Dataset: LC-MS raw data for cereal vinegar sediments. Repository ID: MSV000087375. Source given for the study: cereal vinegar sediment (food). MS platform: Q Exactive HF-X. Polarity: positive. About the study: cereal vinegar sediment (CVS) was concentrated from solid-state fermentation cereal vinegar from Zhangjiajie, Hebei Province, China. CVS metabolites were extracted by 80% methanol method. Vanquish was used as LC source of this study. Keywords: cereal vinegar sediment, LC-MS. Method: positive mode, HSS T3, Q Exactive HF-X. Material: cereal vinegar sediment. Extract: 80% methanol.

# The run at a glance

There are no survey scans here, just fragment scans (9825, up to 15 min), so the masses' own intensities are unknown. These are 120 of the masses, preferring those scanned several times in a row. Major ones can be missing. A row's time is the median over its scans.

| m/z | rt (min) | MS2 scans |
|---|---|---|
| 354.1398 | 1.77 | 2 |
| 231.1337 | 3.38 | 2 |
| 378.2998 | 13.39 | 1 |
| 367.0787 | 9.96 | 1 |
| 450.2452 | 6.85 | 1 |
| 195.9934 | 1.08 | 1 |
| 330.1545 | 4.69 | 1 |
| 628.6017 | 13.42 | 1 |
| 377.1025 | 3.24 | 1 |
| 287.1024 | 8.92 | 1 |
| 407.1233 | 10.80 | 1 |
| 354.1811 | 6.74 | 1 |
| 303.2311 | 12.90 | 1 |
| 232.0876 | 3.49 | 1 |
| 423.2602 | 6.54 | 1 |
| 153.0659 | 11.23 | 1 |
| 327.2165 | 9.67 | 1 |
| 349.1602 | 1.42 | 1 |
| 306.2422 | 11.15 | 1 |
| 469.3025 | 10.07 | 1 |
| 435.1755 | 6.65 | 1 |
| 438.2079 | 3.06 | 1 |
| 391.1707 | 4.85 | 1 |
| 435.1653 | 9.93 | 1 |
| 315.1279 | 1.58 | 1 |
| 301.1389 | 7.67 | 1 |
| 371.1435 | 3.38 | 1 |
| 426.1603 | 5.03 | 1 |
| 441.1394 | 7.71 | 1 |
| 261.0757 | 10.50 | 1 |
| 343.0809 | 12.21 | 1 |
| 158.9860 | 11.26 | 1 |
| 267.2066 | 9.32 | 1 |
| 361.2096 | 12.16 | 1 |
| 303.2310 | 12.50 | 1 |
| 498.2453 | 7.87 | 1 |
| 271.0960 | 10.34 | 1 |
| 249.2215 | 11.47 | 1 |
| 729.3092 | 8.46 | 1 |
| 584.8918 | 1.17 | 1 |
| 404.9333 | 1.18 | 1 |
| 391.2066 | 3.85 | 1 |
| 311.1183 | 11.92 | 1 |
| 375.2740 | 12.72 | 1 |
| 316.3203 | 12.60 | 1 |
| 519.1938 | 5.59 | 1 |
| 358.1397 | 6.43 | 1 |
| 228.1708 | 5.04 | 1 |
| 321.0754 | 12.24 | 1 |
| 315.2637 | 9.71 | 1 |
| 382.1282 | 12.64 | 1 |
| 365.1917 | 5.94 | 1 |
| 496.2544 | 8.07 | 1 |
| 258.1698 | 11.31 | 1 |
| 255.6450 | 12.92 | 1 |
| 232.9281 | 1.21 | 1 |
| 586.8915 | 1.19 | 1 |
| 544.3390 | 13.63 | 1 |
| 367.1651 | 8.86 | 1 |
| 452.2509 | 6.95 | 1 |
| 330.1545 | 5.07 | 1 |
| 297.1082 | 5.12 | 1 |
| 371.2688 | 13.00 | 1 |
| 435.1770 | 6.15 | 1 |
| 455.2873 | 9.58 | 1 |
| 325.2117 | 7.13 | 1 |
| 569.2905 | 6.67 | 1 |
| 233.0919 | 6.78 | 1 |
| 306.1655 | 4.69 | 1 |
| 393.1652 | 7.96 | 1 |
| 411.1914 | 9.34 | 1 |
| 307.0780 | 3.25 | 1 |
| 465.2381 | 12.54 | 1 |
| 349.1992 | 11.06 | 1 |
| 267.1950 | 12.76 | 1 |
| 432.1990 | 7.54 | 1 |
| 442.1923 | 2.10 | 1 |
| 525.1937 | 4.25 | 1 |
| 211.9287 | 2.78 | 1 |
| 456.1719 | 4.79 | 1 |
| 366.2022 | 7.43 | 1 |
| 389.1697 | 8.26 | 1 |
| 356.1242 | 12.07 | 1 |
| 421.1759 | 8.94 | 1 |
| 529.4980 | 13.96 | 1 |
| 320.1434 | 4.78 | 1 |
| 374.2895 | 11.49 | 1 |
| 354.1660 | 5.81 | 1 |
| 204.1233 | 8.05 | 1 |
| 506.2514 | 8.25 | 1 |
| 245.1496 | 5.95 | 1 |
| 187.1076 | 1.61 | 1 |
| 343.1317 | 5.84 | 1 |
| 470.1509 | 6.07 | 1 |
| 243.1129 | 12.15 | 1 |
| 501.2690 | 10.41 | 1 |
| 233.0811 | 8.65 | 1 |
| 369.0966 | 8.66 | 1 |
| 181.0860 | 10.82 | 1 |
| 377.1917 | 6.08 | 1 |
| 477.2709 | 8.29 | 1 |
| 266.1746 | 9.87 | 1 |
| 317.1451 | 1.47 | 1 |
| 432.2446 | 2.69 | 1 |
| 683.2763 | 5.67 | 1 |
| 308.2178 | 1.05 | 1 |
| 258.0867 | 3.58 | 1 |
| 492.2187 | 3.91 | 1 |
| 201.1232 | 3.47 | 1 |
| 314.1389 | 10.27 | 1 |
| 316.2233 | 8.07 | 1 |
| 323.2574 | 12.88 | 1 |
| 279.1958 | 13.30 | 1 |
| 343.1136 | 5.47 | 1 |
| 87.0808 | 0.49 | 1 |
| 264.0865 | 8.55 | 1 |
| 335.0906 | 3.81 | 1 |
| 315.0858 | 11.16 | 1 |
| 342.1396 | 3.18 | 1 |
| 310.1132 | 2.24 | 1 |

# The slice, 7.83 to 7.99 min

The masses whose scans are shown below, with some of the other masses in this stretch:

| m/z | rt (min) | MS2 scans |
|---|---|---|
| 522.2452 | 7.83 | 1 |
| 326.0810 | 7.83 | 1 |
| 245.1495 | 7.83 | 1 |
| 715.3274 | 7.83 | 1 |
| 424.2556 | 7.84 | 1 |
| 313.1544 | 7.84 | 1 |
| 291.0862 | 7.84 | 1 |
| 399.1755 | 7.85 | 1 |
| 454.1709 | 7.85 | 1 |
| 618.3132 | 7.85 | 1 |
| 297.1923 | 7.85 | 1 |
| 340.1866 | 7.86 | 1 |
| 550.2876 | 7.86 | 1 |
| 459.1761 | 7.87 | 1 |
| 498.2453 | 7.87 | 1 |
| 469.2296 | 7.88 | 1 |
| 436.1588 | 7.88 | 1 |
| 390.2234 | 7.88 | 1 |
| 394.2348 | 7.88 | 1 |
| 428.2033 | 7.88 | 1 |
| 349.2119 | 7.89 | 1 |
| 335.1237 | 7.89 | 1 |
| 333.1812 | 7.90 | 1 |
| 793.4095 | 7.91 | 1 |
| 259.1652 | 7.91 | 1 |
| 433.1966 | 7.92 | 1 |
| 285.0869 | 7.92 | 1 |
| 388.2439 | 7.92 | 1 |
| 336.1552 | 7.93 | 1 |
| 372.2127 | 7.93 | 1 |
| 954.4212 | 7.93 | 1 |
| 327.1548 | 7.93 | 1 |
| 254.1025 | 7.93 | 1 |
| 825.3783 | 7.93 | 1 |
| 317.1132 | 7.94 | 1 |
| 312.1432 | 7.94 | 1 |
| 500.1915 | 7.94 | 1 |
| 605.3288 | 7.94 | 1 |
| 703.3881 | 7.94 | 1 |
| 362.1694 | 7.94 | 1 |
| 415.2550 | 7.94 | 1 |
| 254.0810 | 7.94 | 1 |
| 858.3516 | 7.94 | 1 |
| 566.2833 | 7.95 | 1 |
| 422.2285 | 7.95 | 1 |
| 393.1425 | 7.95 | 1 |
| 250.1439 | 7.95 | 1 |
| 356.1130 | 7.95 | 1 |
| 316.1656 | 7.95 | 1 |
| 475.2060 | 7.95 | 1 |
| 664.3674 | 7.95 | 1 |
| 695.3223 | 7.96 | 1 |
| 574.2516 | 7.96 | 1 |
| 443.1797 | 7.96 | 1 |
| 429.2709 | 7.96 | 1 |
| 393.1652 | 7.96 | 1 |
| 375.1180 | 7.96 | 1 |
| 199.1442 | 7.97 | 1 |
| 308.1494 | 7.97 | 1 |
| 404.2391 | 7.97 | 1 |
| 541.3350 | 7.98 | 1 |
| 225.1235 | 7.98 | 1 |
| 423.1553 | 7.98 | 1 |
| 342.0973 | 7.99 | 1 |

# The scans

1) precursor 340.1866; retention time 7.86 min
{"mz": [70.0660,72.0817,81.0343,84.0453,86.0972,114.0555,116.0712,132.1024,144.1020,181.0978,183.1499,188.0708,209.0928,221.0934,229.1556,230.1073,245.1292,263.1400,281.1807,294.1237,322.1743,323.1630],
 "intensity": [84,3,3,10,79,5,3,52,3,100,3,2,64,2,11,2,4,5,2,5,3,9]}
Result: [M+H]+ of C16H25N3O5; a weak lead is CCC(C)C(NC(=O)C1CCC(=O)N1)C(=O)N1CCCC1C(=O)O or something close to it. Confidence 0.50.
Chance of each structure for C16H25N3O5 [M+H]+: CCC(C)C(NC(=O)C1CCC(=O)N1)C(=O)N1CCCC1C(=O)O (0.06) | CC(C)CC(NC(=O)C1CCCN1C(=O)C1CCC(=O)N1)C(=O)O (in silico) (0.03) | CCC(C)C(NC(=O)C1CCCN1C(=O)C1CCC(=O)N1)C(=O)O (in silico) (0.03) | not listed (0.88)
Peak formulas, by exact mass: m/z 70.0660 C4H8N+ | m/z 84.0453 C4H6NO+ | m/z 86.0972 C5H12N+ | m/z 114.0555 C5H8NO2+ | m/z 132.1024 C6H14NO2+ | m/z 181.0978 C9H13N2O2+ | m/z 209.0928 C10H13N2O3+ | m/z 229.1556 C11H21N2O3+ | m/z 245.1292 C14H17N2O2+ | m/z 263.1400 C14H19N2O3+ loss of C2H7NO2 | m/z 323.1630 C16H23N2O5+ loss of NH3

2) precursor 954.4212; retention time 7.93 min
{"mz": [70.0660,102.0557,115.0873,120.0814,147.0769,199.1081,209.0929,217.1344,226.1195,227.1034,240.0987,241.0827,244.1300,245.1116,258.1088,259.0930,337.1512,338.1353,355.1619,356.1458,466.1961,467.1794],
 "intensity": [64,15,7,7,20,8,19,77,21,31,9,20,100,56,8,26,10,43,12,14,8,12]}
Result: Small ions: 147.0769 C5H11N2O3+, 120.0814 C8H10N+, 115.0873 C5H11N2O+, 102.0557 C4H8NO2+, 70.0660 C4H8N+. Commonly read as 70.0660 (proline immonium), though other structures fit. No formula scored well. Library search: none.

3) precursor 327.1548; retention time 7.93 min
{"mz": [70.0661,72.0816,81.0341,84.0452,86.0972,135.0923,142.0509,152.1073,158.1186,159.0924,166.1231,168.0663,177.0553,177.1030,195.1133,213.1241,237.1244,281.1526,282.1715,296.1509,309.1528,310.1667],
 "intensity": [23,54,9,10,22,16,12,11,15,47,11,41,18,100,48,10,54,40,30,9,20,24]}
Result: Ion formula probably C15H23N2O6+. Confidence 0.89.
Peak formulas, by exact mass: m/z 70.0661 C4H8N+ | m/z 72.0816 C4H10N+ | m/z 81.0341 C5H5O+ | m/z 84.0452 C4H6NO+ | m/z 86.0972 C5H12N+ | m/z 135.0923 C8H11N2+ | m/z 142.0509 C6H8NO3+ | m/z 152.1073 C9H14NO+ | m/z 158.1186 C8H16NO2+ | m/z 159.0924 C10H11N2+ | m/z 166.1231 C10H16NO+ | m/z 168.0663 C8H10NO3+ | m/z 177.0553 C10H9O3+ | m/z 177.1030 C10H13N2O+ | m/z 195.1133 C10H15N2O2+ | m/z 213.1241 C10H17N2O3+ | m/z 237.1244 C12H17N2O3+ loss of C3H6O3

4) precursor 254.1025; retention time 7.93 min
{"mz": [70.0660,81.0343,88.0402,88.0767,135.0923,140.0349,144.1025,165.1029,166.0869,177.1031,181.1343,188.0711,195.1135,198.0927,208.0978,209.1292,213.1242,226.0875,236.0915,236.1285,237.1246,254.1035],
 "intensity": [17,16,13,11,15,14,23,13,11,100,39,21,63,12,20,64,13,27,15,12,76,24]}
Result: The ion is C12H16NO5+. This scan alone may not settle the call. Much of the strong signal is not assigned to this ion.

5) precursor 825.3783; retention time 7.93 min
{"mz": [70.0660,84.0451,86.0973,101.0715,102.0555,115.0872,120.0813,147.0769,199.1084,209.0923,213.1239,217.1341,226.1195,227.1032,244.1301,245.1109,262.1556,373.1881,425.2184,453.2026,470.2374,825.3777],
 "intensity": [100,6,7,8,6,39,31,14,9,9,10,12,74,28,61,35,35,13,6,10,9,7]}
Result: Small ions: 147.0769 C5H11N2O3+, 120.0813 C8H10N+, 115.0872 C5H11N2O+, 102.0555 C4H8NO2+, 101.0715 C4H9N2O+, 86.0973 C5H12N+, 84.0451 C4H6NO+, 70.0660 C4H8N+. Commonly read as 120.0813 (phenylalanine immonium), 70.0660 (proline immonium), though other structures fit. No formula scored well. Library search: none.

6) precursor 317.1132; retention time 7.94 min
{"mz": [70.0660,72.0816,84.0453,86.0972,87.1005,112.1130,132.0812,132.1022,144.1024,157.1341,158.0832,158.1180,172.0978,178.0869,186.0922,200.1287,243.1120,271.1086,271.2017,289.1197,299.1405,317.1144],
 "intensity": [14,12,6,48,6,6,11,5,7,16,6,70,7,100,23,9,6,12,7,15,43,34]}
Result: Ion formula probably C16H17N2O5+. Confidence 0.59.
Peak formulas, by exact mass: m/z 70.0660 C4H8N+ | m/z 72.0816 C4H10N+ | m/z 84.0453 C4H6NO+ | m/z 132.0812 C9H10N+ | m/z 178.0869 C10H12NO2+ | m/z 186.0922 C12H12NO+ | m/z 271.1086 C15H15N2O3+ loss of CH2O2 | m/z 289.1197 C15H17N2O4+ loss of CO | m/z 317.1144 C16H17N2O5+ (precursor)

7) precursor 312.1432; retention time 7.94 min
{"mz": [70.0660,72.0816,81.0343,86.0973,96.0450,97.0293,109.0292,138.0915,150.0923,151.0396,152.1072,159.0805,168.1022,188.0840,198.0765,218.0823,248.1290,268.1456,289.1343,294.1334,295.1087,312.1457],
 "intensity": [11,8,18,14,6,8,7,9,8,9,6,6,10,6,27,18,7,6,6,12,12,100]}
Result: C15H22NO6+; most likely C15H21NO6 as [M+H]+. No structure assigned. Confidence 0.78.
Peak formulas, by exact mass: m/z 70.0660 C4H8N+ | m/z 72.0816 C4H10N+ | m/z 81.0343 C5H5O+ | m/z 86.0973 C5H12N+ | m/z 96.0450 C5H6NO+ | m/z 97.0293 C5H5O2+ | m/z 109.0292 C6H5O2+ | m/z 138.0915 C8H12NO+ | m/z 150.0923 C9H12NO+ | m/z 151.0396 C8H7O3+ | m/z 152.1072 C9H14NO+ | m/z 159.0805 C11H11O+ | m/z 168.1022 C9H14NO2+ | m/z 188.0840 C12H12O2+• | m/z 198.0765 C9H12NO4+ | m/z 218.0823 C12H12NO3+ | m/z 248.1290 C14H18NO3+ loss of CH2O2 + H2O | m/z 312.1457 C15H22NO6+ (precursor)

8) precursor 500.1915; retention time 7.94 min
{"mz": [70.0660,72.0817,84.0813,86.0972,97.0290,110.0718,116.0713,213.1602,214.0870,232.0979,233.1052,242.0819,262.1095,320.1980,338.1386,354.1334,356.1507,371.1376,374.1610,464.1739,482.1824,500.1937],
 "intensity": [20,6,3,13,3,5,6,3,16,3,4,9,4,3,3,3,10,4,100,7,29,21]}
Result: Ion formula probably C26H30NO9+. Confidence 0.56.
Peak formulas, by exact mass: m/z 70.0660 C4H8N+ | m/z 72.0817 C4H10N+ | m/z 86.0972 C5H12N+ | m/z 116.0713 C5H10NO2+ | m/z 214.0870 C13H12NO2+ | m/z 242.0819 C14H12NO3+ | m/z 262.1095 C14H16NO4+ | m/z 356.1507 C20H22NO5+ | m/z 374.1610 C20H24NO6+ | m/z 464.1739 C26H26NO7+ loss of 2 H2O | m/z 482.1824 C26H28NO8+ loss of H2O | m/z 500.1937 C26H30NO9+ (precursor)

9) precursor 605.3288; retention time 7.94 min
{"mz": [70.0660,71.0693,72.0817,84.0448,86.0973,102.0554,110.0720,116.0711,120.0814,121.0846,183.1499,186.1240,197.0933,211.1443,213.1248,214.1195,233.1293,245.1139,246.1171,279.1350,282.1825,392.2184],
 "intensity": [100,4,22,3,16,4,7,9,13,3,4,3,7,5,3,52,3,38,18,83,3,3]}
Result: C29H45N6O8+; most likely C29H44N6O8 as [M+H]+. No structure assigned. Confidence 0.98. Likely class: Polypeptides.
Peak formulas, by exact mass: m/z 70.0660 C4H8N+ | m/z 72.0817 C4H10N+ | m/z 86.0973 C5H12N+ | m/z 110.0720 C5H8N3+ | m/z 116.0711 C5H10NO2+ | m/z 120.0814 C8H10N+ | m/z 183.1499 C10H19N2O+ | m/z 197.0933 C9H13N2O3+ | m/z 211.1443 C11H19N2O2+ | m/z 214.1195 C9H16N3O3+ | m/z 245.1139 C10H17N2O5+ | m/z 279.1350 C14H19N2O4+

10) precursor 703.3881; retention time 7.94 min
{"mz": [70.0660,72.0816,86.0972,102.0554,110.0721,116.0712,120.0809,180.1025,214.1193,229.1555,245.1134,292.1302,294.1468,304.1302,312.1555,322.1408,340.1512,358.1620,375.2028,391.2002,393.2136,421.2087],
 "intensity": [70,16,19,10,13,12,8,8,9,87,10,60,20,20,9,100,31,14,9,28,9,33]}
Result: Small ions: 120.0809 C8H10N+, 116.0712 C5H10NO2+, 110.0721 C5H8N3+, 102.0554 C4H8NO2+, 86.0972 C5H12N+, 72.0816 C4H10N+, 70.0660 C4H8N+. Commonly read as 86.0972 (leucine or isoleucine immonium), 70.0660 (proline immonium), though other structures fit. No formula scored well. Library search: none.

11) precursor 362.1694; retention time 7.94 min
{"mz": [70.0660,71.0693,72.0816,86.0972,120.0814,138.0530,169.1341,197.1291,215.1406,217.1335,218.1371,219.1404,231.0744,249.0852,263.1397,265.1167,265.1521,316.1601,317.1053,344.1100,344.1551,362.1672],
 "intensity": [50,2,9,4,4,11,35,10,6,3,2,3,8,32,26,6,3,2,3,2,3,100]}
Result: Elutes with scan 1, and together they fit one molecule, C16H25N3O5, as [M+H]+ there and [M+Na]+ here. From this scan alone: Small ions: 169.1341 C9H17N2O+, 120.0814 C8H10N+, 86.0972 C5H12N+, 72.0816 C4H10N+, 70.0660 C4H8N+. Commonly read as 70.0660 (proline immonium), though other structures fit. No formula scored well. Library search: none.

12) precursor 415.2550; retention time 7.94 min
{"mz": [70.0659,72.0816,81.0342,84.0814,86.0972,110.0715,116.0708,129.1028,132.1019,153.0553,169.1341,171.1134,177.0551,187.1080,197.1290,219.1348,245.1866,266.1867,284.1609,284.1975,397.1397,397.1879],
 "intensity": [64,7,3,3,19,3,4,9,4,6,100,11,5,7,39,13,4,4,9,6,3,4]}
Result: C19H35N4O6+; most likely C19H34N4O6 as [M+H]+. No structure assigned. Confidence 0.76.
Peak formulas, by exact mass: m/z 70.0659 C4H8N+ | m/z 72.0816 C4H10N+ | m/z 86.0972 C5H12N+ | m/z 129.1028 C6H13N2O+ | m/z 132.1019 C6H14NO2+ | m/z 153.0553 C8H9O3+ | m/z 169.1341 C9H17N2O+ | m/z 171.1134 C8H15N2O2+ | m/z 177.0551 C10H9O3+ | m/z 187.1080 C8H15N2O3+ | m/z 197.1290 C10H17N2O2+ | m/z 219.1348 C9H19N2O4+ | m/z 266.1867 C14H24N3O2+ | m/z 284.1609 C13H22N3O4+ | m/z 284.1975 C14H26N3O3+

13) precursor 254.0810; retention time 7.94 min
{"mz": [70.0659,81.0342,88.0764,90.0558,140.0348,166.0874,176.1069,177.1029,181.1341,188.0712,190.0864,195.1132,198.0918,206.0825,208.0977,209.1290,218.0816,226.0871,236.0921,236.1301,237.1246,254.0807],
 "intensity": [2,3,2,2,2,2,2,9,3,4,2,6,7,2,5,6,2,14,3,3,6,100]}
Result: Neutral losses: CO to 226.0871. Small ions: 166.0874 C9H12NO2+, 140.0348 C6H6NO3+, 90.0558 C3H8NO2+, 88.0764 C4H10NO+, 81.0342 C5H5O+, 70.0659 C4H8N+. No formula scored well. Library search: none.

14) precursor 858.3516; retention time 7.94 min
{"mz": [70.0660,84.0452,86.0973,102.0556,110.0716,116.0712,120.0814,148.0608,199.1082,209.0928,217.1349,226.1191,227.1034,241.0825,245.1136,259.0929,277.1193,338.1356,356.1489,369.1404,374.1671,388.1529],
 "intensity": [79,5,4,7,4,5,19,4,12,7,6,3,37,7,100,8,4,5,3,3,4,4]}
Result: Small ions: 120.0814 C8H10N+, 102.0556 C4H8NO2+, 70.0660 C4H8N+. Commonly read as 120.0814 (phenylalanine immonium), 70.0660 (proline immonium), though other structures fit. No formula scored well. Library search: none.

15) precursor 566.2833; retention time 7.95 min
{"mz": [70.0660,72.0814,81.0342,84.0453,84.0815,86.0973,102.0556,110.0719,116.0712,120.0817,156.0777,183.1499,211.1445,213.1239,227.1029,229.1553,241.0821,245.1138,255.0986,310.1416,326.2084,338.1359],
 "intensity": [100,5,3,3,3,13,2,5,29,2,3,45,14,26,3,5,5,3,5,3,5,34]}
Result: Small ions: 116.0712 C5H10NO2+, 110.0719 C5H8N3+, 86.0973 C5H12N+, 70.0660 C4H8N+. Commonly read as 70.0660 (proline immonium), though other structures fit. No formula scored well. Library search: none.

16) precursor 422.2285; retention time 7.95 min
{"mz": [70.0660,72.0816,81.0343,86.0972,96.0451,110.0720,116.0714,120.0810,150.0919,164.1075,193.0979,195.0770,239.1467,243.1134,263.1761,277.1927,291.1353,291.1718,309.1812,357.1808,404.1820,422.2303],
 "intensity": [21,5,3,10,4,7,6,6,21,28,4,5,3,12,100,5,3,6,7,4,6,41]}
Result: Ion formula probably C21H32N3O6+. Confidence 0.50.
Peak formulas, by exact mass: m/z 70.0660 C4H8N+ | m/z 72.0816 C4H10N+ | m/z 86.0972 C5H12N+ | m/z 110.0720 C5H8N3+ | m/z 116.0714 C5H10NO2+ | m/z 120.0810 C8H10N+ | m/z 150.0919 C9H12NO+ | m/z 164.1075 C10H14NO+ | m/z 193.0979 C10H13N2O2+ | m/z 195.0770 C9H11N2O3+ | m/z 243.1134 C14H15N2O2+ | m/z 263.1761 C15H23N2O2+ | m/z 277.1927 C16H25N2O2+ | m/z 291.1718 C16H23N2O3+ | m/z 309.1812 C16H25N2O4+ | m/z 422.2303 C21H32N3O6+ (precursor)

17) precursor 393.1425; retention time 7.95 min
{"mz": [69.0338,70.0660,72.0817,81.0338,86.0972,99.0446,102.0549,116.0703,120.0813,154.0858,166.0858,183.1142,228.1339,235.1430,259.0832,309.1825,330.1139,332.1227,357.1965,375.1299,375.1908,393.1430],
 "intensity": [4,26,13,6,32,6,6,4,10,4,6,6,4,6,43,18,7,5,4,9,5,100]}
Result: C17H26KN2O6+; most likely C17H26N2O6 as [M+K]+. No structure assigned. Another ion of the same compound would help confirm this. Confidence 0.76.
Peak formulas, by exact mass: m/z 69.0338 C4H5O+ | m/z 70.0660 C4H8N+ | m/z 72.0817 C4H10N+ | m/z 81.0338 C5H5O+ | m/z 86.0972 C5H12N+ | m/z 99.0446 C5H7O2+ | m/z 102.0549 C4H8NO2+ | m/z 116.0703 C5H10NO2+ | m/z 120.0813 C8H10N+ | m/z 183.1142 C9H15N2O2+ | m/z 309.1825 C16H25N2O4+ loss of CHKO2 | m/z 393.1430 C17H26KN2O6+ (precursor)

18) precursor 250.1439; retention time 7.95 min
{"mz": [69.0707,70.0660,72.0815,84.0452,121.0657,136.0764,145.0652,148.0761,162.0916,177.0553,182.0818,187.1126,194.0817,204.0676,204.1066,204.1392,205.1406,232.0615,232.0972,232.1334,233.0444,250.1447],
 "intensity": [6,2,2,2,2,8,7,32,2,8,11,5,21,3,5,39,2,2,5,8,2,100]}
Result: The ion is C14H20NO3+. Confidence 1.00.
Peak formulas, by exact mass: m/z 69.0707 C5H9+ | m/z 70.0660 C4H8N+ | m/z 72.0815 C4H10N+ | m/z 84.0452 C4H6NO+ | m/z 121.0657 C8H9O+ | m/z 136.0764 C8H10NO+ | m/z 145.0652 C10H9O+ | m/z 148.0761 C9H10NO+ | m/z 162.0916 C10H12NO+ loss of C4H8O2 | m/z 177.0553 C10H9O3+ loss of C4H11N | m/z 182.0818 C9H12NO3+ loss of C5H8 | m/z 187.1126 C13H15O+ loss of CH5NO2 | m/z 194.0817 C10H12NO3+ loss of C4H8 | m/z 204.1392 C13H18NO+ loss of CH2O2 | m/z 232.1334 C14H18NO2+ loss of H2O | m/z 250.1447 C14H20NO3+ (precursor)

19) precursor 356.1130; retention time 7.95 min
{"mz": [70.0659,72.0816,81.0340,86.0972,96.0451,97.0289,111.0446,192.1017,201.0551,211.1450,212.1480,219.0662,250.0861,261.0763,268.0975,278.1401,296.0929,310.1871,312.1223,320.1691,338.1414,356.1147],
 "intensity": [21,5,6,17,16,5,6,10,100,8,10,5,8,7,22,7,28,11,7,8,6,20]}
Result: Neutral losses: C2H4O2 to 296.0929. Small ions: 111.0446 C6H7O2+, 96.0451 C5H6NO+, 86.0972 C5H12N+, 81.0340 C5H5O+, 72.0816 C4H10N+, 70.0659 C4H8N+. Commonly read as 86.0972 (leucine or isoleucine immonium), 70.0659 (proline immonium), though other structures fit. No formula scored well. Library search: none.

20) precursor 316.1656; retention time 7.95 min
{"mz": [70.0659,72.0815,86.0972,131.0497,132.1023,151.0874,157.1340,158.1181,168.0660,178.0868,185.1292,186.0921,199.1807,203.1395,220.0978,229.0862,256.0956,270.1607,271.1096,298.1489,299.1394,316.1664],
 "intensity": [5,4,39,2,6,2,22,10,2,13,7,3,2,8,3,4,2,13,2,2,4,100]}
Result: C17H22N3O3+; most likely C17H21N3O3 as [M+H]+. No structure assigned. Confidence 0.96. Likely class: Carboxylic acids and derivatives.
Peak formulas, by exact mass: m/z 70.0659 C4H8N+ | m/z 72.0815 C4H10N+ | m/z 86.0972 C5H12N+ | m/z 131.0497 C9H7O+ | m/z 132.1023 C6H14NO2+ | m/z 151.0874 C8H11N2O+ | m/z 157.1340 C8H17N2O+ | m/z 158.1181 C8H16NO2+ | m/z 168.0660 C8H10NO3+ | m/z 178.0868 C10H12NO2+ | m/z 185.1292 C9H17N2O2+ | m/z 186.0921 C12H12NO+ | m/z 220.0978 C12H14NO3+ loss of C5H8N2 | m/z 229.0862 C14H13O3+ loss of C3H9N3 | m/z 270.1607 C16H20N3O+ loss of CH2O2 | m/z 271.1096 C15H15N2O3+ loss of C2H7N | m/z 299.1394 C17H19N2O3+ loss of NH3 | m/z 316.1664 C17H22N3O3+ (precursor)

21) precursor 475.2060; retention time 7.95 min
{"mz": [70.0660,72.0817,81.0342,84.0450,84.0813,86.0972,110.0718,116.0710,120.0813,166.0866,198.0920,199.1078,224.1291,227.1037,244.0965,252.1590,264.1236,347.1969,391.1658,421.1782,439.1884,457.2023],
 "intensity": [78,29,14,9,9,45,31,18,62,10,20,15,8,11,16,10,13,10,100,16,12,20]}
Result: Neutral losses: 2 H2O to 439.1884. Small ions: 120.0813 C8H10N+, 116.0710 C5H10NO2+, 110.0718 C5H8N3+, 86.0972 C5H12N+, 84.0813 C5H10N+, 84.0450 C4H6NO+, 81.0342 C5H5O+, 72.0817 C4H10N+, 70.0660 C4H8N+. Commonly read as 120.0813 (phenylalanine immonium), 110.0718 (histidine immonium), 86.0972 (leucine or isoleucine immonium), though other structures fit. No formula scored well. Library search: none.

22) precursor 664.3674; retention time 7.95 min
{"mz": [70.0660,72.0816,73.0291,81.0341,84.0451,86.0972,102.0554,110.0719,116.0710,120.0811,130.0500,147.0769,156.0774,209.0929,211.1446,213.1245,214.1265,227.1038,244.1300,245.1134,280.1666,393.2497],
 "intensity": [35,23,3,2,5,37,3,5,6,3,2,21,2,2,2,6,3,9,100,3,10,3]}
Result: C31H50N7O9+; most likely C31H49N7O9 as [M+H]+. No structure assigned. Confidence 0.87.
Peak formulas, by exact mass: m/z 70.0660 C4H8N+ | m/z 72.0816 C4H10N+ | m/z 84.0451 C4H6NO+ | m/z 86.0972 C5H12N+ | m/z 110.0719 C5H8N3+ | m/z 116.0710 C5H10NO2+ | m/z 147.0769 C5H11N2O3+ | m/z 213.1245 C10H17N2O3+ | m/z 227.1038 C10H15N2O4+ | m/z 244.1300 C10H18N3O4+ | m/z 280.1666 C14H22N3O3+

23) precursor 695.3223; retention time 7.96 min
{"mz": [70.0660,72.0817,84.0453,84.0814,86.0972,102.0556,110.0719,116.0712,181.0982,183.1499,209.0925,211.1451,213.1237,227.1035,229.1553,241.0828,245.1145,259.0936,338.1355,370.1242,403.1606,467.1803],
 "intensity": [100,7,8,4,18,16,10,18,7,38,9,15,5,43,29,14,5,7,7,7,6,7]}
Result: Small ions: 116.0712 C5H10NO2+, 110.0719 C5H8N3+, 102.0556 C4H8NO2+, 86.0972 C5H12N+, 84.0453 C4H6NO+, 72.0817 C4H10N+, 70.0660 C4H8N+. Commonly read as 86.0972 (leucine or isoleucine immonium), 70.0660 (proline immonium), though other structures fit. No formula scored well. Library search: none.

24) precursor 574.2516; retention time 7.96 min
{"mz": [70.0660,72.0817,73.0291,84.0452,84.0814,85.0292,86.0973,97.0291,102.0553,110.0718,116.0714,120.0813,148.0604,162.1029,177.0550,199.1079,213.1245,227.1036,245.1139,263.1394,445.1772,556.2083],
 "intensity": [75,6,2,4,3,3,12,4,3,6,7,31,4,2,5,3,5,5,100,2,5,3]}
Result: Small ions: 120.0813 C8H10N+, 116.0714 C5H10NO2+, 110.0718 C5H8N3+, 86.0973 C5H12N+, 72.0817 C4H10N+, 70.0660 C4H8N+. Commonly read as 120.0813 (phenylalanine immonium), 70.0660 (proline immonium), though other structures fit. No formula scored well. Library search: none.

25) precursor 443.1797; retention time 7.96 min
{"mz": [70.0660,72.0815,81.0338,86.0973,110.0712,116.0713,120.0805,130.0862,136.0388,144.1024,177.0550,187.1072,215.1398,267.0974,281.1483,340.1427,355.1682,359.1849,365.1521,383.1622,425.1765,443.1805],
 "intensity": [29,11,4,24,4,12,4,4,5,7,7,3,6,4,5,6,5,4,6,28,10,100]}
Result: Small ions: 144.1024 C7H14NO2+, 116.0713 C5H10NO2+, 110.0712 C5H8N3+, 86.0973 C5H12N+, 81.0338 C5H5O+, 72.0815 C4H10N+, 70.0660 C4H8N+. Commonly read as 86.0973 (leucine or isoleucine immonium), 70.0660 (proline immonium), though other structures fit. No formula scored well. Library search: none.

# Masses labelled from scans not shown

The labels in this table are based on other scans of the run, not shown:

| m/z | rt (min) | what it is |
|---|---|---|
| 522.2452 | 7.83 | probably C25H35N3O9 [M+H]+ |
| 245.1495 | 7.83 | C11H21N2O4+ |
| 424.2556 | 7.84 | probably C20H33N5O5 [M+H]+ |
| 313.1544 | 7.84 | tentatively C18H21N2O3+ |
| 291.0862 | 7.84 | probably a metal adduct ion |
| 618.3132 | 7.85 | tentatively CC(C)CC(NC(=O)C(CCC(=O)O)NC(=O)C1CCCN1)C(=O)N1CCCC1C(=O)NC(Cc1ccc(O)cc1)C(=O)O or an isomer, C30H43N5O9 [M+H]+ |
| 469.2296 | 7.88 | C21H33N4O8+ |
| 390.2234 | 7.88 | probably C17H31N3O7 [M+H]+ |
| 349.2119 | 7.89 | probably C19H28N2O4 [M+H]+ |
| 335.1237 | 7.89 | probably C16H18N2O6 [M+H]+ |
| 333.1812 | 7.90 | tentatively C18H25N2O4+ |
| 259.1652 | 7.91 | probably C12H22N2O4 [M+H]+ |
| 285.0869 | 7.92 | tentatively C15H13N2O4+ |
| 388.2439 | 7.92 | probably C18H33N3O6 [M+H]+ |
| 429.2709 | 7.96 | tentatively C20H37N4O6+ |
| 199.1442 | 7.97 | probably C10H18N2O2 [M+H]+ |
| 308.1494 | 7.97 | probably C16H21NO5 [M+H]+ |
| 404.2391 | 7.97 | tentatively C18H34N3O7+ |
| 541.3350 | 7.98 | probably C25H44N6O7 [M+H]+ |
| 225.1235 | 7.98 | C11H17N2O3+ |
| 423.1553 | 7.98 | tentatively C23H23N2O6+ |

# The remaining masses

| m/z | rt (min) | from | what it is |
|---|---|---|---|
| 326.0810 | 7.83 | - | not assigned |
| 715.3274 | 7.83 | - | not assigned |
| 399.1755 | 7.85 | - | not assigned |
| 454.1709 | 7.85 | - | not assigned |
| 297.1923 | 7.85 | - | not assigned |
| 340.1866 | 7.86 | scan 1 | tentatively CCC(C)C(NC(=O)C1CCC(=O)N1)C(=O)N1CCCC1C(=O)O or an isomer, C16H25N3O5 [M+H]+ |
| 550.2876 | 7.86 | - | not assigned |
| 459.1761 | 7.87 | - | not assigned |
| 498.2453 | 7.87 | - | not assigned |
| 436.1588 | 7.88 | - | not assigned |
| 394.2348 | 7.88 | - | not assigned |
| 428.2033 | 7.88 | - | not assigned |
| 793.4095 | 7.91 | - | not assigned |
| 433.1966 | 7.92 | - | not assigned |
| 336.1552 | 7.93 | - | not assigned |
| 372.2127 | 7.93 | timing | probably [M+NH4]+ of the molecule that gives 393.1425 (C17H26N2O6) |
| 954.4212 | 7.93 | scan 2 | not assigned |
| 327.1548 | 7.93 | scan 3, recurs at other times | tentatively C15H23N2O6+ (perhaps background, or a peak's tail) |
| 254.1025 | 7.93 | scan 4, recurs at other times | probably C12H16NO5+ (the spectrum may be mixed) (perhaps background, or a peak's tail) |
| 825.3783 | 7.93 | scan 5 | not assigned |
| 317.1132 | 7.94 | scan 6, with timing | probably [M+H-H2O]+ of the molecule that gives 335.1237 (C16H18N2O6) |
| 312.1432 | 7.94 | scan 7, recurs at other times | probably C15H21NO6 [M+H]+ (perhaps background, or a peak's tail) |
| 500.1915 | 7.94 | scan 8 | tentatively C26H30NO9+ |
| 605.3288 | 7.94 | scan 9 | probably C29H44N6O8 [M+H]+ |
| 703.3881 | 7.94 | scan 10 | not assigned |
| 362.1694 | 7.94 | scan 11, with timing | probably [M+Na]+ of the molecule that gives 340.1866 (tentatively CCC(C)C(NC(=O)C1CCC(=O)N1)C(=O)N1CCCC1C(=O)O or an isomer) |
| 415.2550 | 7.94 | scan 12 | probably C19H34N4O6 [M+H]+ |
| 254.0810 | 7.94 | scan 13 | not assigned |
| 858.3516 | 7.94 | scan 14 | not assigned |
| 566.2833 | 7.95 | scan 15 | not assigned |
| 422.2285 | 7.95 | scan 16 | tentatively C21H32N3O6+ |
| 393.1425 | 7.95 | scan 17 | probably C17H26N2O6 [M+K]+ |
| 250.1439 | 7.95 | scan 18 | C14H20NO3+ |
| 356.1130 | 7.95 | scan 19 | not assigned |
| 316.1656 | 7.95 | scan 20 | probably C17H21N3O3 [M+H]+ |
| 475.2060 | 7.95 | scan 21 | not assigned |
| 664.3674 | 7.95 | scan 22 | probably C31H49N7O9 [M+H]+ |
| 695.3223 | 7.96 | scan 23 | not assigned |
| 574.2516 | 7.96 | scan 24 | not assigned |
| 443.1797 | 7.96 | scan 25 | not assigned |
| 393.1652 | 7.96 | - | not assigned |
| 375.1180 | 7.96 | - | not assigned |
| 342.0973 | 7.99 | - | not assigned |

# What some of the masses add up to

- At 7.86 min, 2 masses probably come from one molecule, tentatively CCC(C)C(NC(=O)C1CCC(=O)N1)C(=O)N1CCCC1C(=O)O or an isomer (C16H25N3O5): 340.1866 [M+H]+ and 362.1694 [M+Na]+.
- At 7.89 min, 2 masses probably come from one molecule, C16H18N2O6: 335.1237 [M+H]+ and 317.1132 [M+H-H2O]+.
- At 7.95 min, 2 masses probably come from one molecule, C17H26N2O6: 393.1425 [M+K]+ and 372.2127 [M+NH4]+.